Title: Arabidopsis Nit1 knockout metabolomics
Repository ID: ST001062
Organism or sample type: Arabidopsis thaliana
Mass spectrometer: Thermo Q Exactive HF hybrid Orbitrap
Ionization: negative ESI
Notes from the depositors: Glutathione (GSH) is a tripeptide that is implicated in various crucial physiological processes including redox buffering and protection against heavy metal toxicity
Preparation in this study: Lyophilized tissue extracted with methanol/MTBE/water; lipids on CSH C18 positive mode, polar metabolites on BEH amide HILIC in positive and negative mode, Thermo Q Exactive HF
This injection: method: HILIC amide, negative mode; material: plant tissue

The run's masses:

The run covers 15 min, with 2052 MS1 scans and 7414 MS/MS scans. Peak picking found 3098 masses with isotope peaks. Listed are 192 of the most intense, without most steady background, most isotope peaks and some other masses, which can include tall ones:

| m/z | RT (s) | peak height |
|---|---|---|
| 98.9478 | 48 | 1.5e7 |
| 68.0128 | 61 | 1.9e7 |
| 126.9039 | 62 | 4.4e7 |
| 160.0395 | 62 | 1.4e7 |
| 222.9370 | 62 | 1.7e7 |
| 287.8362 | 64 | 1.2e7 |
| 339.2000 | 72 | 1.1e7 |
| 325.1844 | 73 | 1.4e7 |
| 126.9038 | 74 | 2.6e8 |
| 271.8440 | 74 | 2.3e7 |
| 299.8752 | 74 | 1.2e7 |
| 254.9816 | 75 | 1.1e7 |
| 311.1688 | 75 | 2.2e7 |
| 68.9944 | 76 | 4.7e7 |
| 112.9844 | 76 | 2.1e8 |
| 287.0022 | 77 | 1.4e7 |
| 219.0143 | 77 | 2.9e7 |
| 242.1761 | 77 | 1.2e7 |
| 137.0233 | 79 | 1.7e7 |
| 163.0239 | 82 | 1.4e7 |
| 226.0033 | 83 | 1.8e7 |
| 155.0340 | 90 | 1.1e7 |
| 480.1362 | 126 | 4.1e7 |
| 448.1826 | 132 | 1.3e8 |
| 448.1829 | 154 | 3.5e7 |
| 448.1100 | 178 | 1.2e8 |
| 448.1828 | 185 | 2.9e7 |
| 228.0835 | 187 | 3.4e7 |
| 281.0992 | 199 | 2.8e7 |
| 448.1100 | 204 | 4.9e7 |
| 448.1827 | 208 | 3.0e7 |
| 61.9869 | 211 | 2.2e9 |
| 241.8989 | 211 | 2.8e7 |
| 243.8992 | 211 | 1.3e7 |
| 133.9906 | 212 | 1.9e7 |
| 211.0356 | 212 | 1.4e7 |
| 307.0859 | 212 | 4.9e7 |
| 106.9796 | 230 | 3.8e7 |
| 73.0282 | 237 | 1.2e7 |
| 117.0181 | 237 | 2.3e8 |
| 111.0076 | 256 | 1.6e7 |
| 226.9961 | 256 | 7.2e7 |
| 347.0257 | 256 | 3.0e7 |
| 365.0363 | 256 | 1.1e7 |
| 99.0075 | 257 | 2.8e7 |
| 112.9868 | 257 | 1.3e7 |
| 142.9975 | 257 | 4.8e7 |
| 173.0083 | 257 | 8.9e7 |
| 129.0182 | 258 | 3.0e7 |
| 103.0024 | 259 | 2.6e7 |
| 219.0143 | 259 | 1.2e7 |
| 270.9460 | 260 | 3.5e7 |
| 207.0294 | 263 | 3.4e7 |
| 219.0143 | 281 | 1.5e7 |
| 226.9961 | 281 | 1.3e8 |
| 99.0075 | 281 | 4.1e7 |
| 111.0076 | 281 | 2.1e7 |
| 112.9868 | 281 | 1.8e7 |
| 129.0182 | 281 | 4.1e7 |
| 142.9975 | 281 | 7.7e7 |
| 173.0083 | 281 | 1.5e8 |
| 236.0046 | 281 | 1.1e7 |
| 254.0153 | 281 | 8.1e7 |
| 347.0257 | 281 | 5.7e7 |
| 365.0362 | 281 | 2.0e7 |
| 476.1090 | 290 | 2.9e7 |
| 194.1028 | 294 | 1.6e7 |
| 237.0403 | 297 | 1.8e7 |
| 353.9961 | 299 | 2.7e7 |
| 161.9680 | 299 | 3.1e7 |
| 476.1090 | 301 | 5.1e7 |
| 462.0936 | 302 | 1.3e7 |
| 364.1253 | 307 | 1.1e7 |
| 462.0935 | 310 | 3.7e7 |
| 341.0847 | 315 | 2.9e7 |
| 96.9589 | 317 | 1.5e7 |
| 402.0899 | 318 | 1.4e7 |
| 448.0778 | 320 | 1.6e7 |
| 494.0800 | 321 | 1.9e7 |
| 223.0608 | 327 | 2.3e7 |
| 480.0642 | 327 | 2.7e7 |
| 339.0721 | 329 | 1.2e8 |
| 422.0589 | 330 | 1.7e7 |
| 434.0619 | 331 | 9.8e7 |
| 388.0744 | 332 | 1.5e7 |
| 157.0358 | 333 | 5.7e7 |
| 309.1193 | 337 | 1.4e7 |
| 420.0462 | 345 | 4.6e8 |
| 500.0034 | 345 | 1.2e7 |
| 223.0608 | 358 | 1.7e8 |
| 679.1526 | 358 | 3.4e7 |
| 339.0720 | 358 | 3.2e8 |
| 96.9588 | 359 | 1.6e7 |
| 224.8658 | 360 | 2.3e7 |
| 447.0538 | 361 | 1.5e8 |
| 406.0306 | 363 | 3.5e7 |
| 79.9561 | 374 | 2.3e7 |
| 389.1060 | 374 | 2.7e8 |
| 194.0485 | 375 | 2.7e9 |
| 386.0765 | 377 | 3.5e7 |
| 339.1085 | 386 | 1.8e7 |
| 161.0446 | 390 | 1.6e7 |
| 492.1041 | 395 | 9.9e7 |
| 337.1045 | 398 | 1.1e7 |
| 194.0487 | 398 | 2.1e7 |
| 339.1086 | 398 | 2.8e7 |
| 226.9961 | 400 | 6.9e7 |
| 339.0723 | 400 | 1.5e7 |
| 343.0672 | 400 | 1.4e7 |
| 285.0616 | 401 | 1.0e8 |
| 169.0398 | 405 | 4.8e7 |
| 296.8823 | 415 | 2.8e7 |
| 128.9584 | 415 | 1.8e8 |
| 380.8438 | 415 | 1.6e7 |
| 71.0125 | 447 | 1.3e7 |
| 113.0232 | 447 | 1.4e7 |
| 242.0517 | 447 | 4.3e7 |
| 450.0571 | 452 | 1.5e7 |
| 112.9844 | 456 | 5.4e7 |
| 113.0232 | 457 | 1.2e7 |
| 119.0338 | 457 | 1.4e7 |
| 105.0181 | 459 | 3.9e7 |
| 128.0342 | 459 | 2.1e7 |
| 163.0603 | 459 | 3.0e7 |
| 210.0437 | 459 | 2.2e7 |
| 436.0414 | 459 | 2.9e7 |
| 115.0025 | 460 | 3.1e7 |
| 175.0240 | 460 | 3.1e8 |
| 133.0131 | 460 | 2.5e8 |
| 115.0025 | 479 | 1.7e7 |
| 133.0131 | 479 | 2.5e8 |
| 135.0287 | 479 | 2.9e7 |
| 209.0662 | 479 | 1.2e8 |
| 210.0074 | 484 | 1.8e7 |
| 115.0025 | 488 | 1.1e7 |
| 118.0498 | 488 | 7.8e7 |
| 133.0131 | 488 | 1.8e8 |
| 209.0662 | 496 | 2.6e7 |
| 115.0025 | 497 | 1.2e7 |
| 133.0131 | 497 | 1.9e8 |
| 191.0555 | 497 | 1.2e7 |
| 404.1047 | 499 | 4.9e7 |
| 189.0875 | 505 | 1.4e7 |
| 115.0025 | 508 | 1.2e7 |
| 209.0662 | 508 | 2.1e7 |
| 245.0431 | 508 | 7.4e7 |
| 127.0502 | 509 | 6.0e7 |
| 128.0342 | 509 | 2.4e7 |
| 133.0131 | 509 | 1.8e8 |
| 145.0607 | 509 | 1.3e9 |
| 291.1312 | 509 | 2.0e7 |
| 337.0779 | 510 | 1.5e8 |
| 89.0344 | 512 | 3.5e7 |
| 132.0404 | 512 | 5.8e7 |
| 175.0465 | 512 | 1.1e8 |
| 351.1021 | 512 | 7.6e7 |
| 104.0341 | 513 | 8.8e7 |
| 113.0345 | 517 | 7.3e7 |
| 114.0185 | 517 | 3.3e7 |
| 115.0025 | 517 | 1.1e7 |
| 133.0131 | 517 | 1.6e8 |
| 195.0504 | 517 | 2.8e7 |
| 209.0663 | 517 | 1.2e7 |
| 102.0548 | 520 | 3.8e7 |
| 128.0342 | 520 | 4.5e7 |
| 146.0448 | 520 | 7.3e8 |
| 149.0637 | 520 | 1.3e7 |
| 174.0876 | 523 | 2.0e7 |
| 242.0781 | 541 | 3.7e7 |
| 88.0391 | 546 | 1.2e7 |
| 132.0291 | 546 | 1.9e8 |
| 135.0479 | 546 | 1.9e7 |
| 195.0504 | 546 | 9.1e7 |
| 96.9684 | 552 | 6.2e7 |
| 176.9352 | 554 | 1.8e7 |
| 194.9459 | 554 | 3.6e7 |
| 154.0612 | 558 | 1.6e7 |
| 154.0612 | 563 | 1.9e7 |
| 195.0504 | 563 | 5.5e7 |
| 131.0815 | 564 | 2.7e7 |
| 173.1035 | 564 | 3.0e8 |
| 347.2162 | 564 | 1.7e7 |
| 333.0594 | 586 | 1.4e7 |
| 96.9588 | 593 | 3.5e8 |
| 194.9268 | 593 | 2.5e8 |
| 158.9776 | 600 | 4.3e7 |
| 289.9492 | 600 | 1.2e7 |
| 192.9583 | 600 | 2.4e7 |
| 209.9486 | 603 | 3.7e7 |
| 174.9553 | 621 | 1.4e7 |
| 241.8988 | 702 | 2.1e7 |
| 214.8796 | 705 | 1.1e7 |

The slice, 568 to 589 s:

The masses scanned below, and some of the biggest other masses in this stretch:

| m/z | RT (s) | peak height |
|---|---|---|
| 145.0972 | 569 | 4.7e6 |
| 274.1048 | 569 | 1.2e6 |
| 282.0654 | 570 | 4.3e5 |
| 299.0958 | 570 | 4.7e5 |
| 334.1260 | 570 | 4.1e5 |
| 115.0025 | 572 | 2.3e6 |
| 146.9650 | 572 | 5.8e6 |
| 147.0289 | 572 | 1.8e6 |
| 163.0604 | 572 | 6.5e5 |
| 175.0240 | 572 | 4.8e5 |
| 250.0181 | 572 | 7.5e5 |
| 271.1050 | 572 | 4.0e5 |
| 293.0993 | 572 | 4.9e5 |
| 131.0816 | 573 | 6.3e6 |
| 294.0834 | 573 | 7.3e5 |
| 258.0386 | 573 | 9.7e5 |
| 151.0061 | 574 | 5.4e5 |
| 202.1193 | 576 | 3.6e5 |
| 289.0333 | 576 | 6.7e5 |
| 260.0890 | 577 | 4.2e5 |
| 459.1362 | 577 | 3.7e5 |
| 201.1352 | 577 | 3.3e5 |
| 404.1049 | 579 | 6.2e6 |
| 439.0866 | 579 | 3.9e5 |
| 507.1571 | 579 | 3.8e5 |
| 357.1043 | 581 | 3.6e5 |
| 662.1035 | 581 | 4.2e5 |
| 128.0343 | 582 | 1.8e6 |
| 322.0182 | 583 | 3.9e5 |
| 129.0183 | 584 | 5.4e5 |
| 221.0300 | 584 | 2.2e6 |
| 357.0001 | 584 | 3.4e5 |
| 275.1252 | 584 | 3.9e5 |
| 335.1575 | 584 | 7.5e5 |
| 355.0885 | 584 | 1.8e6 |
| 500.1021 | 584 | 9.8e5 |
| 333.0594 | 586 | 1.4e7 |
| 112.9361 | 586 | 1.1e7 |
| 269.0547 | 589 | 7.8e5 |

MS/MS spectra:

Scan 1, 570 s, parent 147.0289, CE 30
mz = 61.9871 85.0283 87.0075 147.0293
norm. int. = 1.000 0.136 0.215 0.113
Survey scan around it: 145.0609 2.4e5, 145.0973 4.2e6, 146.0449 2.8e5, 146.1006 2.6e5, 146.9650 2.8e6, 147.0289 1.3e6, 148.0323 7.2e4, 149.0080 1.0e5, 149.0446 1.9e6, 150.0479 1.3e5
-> Ion formula C5H7O5-; adduct and structure open. Much of the strong signal is not assigned to this ion. The spectrum may be mixed.

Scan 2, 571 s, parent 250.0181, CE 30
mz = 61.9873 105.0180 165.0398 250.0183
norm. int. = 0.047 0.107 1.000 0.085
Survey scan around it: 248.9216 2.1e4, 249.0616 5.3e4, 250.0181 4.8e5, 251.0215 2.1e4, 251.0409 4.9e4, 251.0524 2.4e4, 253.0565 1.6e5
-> Low-mass fragments fit 105.0180 C3H5O4-.

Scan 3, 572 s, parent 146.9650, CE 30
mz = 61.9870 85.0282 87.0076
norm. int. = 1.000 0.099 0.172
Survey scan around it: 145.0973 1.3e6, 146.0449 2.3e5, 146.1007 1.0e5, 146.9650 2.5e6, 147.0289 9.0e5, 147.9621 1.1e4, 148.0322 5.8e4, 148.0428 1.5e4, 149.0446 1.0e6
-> No annotation.

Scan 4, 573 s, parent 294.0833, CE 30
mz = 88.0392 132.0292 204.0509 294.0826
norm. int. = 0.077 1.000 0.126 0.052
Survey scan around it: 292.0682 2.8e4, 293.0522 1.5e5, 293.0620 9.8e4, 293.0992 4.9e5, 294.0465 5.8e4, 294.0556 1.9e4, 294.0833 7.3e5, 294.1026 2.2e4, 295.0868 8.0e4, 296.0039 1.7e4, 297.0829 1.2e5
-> [M-H]- of C10H17NO9; best candidate, uncertain: O=C(O)CC(NCC(=O)C(O)C(O)C(O)CO)C(=O)O. Confidence 0.51. Likely class: Carboxylic acids and derivatives.
Assigned peaks: 294.0826 C10H16NO9- precursor; 204.0509 C7H10NO6- loss of C3H6O3; 132.0292 C4H6NO4- loss of C6H10O5; 88.0392 C3H6NO2-
Possible structures for C10H17NO9 [M-H]- (probability): O=C(O)CC(NCC(=O)C(O)C(O)C(O)CO)C(=O)O: 0.51; O=C(O)CC(NCC1(O)OC(CO)C(O)C1O)C(=O)O: 0.04; other: 0.45

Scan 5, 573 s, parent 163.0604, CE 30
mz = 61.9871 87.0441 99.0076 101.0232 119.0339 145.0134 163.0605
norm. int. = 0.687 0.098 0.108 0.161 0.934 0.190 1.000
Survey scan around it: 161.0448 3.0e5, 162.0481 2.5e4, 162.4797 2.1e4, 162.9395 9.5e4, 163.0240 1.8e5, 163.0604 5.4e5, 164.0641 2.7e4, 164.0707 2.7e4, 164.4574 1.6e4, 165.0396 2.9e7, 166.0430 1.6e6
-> Tentative composition C6H11O5-. Confidence 0.83.
Assigned peaks: 163.0605 C6H11O5- precursor; 119.0339 C4H7O4- loss of C2H4O; 101.0232 C4H5O3- loss of C2H6O2; 99.0076 C4H3O3-; 87.0441 C4H7O2- loss of C2H4O3

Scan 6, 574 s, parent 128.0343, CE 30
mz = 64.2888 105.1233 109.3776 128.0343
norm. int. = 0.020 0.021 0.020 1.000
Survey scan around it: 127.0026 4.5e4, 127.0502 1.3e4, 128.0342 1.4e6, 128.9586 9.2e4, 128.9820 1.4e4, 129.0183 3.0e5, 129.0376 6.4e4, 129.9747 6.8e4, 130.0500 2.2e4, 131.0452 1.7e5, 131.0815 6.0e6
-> Tentative composition C5H6NO3-. This scan alone may not settle the call.

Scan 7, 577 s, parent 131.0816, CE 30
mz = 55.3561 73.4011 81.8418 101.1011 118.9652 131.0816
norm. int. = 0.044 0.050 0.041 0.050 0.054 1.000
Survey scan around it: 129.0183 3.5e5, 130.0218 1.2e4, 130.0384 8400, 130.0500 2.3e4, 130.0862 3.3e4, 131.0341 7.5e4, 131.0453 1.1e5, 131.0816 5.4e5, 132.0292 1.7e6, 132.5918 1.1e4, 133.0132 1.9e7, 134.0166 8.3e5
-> Ion formula C5H11N2O2-; adduct and structure open. This scan alone may not settle the call.

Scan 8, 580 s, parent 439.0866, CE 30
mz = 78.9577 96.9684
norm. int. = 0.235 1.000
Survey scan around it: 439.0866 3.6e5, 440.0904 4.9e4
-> Tentative composition C12H24O15P-. Confidence 0.67.
Assigned peaks: 96.9684 H2O4P-; 78.9577 O3P-

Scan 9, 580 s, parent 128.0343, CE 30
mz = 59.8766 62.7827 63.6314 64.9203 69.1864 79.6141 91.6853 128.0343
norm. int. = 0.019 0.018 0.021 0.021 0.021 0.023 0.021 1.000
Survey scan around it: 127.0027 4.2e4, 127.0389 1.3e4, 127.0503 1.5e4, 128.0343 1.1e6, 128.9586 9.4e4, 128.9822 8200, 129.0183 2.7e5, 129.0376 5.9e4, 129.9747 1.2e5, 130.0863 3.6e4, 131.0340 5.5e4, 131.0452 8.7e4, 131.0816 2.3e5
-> Tentative composition C5H6NO3-. This scan alone may not settle the call.

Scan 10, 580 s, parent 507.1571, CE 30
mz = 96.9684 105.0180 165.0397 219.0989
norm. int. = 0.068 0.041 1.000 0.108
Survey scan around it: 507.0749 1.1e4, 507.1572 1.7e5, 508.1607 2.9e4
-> Tentative formulas, best first: C22H29N4O6P2- 0.34.

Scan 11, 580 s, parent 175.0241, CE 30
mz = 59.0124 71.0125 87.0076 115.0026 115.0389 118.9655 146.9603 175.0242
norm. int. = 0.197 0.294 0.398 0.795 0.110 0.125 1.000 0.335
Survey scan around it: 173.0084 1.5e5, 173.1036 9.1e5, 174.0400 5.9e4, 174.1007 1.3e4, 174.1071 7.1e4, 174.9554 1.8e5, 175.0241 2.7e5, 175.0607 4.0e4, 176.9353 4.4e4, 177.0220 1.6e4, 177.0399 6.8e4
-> Ion formula C6H7O6-; adduct and structure open. Confidence 1.00.
Assigned peaks: 175.0242 C6H7O6- precursor; 115.0026 C4H3O4- loss of C2H4O2; 87.0076 C3H3O3- loss of C3H4O3; 71.0125 C3H3O2- loss of C3H4O4; 59.0124 C2H3O2- loss of C4H4O4

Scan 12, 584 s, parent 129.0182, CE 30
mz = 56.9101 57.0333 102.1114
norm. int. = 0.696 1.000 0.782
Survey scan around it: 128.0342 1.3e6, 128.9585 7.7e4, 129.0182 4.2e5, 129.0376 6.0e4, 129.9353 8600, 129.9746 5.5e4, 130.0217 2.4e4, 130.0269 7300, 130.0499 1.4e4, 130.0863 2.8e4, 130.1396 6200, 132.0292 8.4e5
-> Tentative composition C5H5O4-. This scan alone may not settle the call.

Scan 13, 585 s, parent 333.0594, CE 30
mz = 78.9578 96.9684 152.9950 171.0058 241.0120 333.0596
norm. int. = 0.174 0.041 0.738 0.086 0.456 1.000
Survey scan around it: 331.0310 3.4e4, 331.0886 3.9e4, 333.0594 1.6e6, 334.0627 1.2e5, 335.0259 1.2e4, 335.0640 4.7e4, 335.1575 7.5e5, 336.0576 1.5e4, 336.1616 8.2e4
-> Tentative formulas, best first: C10H14N4O7P- 0.25. Mass differences fit C6H10O5 to 171.0058, C6H12O6 to 152.9950.

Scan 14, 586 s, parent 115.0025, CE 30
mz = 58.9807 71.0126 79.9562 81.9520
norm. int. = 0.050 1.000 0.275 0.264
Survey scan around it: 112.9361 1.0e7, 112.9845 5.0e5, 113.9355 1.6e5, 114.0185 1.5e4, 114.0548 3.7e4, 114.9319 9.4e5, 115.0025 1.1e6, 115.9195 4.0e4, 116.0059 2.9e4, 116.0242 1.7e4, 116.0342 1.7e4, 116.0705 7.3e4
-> Likely formula C4H4O4 ([M-H]-, ion C4H3O4-). Confidence 0.86.
Assigned peaks: 71.0126 C3H3O2- loss of CO2
Possible structures for C4H4O4 [M-H]- (probability): Fumaric acid, O=C(O)C=CC(=O)O: 0.31; 2-methyl-3-oxooxirane-2-carboxylic acid, CC1(C(=O)O)OC1=O: 0.04; 3-hydroxy-4-oxobut-2-enoic acid, O=CC(O)=CC(=O)O: 0.04; other: 0.61

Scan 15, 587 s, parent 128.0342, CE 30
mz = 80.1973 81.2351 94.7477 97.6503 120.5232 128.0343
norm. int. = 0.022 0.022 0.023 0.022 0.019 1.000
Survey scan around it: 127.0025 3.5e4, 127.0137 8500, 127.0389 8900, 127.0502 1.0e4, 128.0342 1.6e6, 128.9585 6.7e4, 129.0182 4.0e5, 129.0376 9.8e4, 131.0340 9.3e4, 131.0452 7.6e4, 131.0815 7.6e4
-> Tentative composition C5H6NO3-. This scan alone may not settle the call.

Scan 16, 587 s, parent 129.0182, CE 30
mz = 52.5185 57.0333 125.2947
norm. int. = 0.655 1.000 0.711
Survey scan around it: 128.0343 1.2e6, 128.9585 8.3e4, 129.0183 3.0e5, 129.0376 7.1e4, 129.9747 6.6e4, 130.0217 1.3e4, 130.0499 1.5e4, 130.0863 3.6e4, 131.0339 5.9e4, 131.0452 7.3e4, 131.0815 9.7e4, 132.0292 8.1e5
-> Tentative composition C5H5O4-. This scan alone may not settle the call.

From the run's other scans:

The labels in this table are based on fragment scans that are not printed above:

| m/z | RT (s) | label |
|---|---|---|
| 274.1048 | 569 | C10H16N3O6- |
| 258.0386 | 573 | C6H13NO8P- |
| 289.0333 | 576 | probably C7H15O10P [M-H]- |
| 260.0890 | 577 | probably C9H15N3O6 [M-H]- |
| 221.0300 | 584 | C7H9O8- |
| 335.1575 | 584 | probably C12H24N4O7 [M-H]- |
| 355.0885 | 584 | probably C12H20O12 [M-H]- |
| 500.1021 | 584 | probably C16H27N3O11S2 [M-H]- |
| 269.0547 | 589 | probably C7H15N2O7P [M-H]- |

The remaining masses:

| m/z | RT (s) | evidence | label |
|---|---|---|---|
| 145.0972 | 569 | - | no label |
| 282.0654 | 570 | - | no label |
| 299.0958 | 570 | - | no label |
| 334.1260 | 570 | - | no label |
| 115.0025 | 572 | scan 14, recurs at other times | probably C4H4O4 [M-H]- (perhaps background, or a peak's tail) |
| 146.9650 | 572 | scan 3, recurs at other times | no label (perhaps background, or a peak's tail) |
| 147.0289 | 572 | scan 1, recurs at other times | probably C5H7O5- (the spectrum may be mixed) (perhaps background, or a peak's tail) |
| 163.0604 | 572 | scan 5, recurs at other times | tentatively C6H11O5- (perhaps background, or a peak's tail) |
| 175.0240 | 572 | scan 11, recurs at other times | C6H7O6- (perhaps background, or a peak's tail) |
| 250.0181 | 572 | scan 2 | no label |
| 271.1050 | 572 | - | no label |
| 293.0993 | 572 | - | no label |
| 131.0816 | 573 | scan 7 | probably C5H11N2O2- |
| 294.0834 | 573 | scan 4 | tentatively O=C(O)CC(NCC(=O)C(O)C(O)C(O)CO)C(=O)O, C10H17NO9 [M-H]- |
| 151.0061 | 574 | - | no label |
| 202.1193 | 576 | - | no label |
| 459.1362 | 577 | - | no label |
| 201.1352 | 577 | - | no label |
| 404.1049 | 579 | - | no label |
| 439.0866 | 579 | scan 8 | tentatively C12H24O15P- |
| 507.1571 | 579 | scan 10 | no label |
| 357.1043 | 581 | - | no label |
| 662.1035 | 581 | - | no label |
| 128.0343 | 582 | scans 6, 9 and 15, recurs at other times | tentatively C5H6NO3- (perhaps background, or a peak's tail) |
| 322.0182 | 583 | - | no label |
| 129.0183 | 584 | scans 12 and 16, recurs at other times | tentatively C5H5O4- (perhaps background, or a peak's tail) |
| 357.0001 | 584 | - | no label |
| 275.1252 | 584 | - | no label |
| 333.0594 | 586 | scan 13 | no label |
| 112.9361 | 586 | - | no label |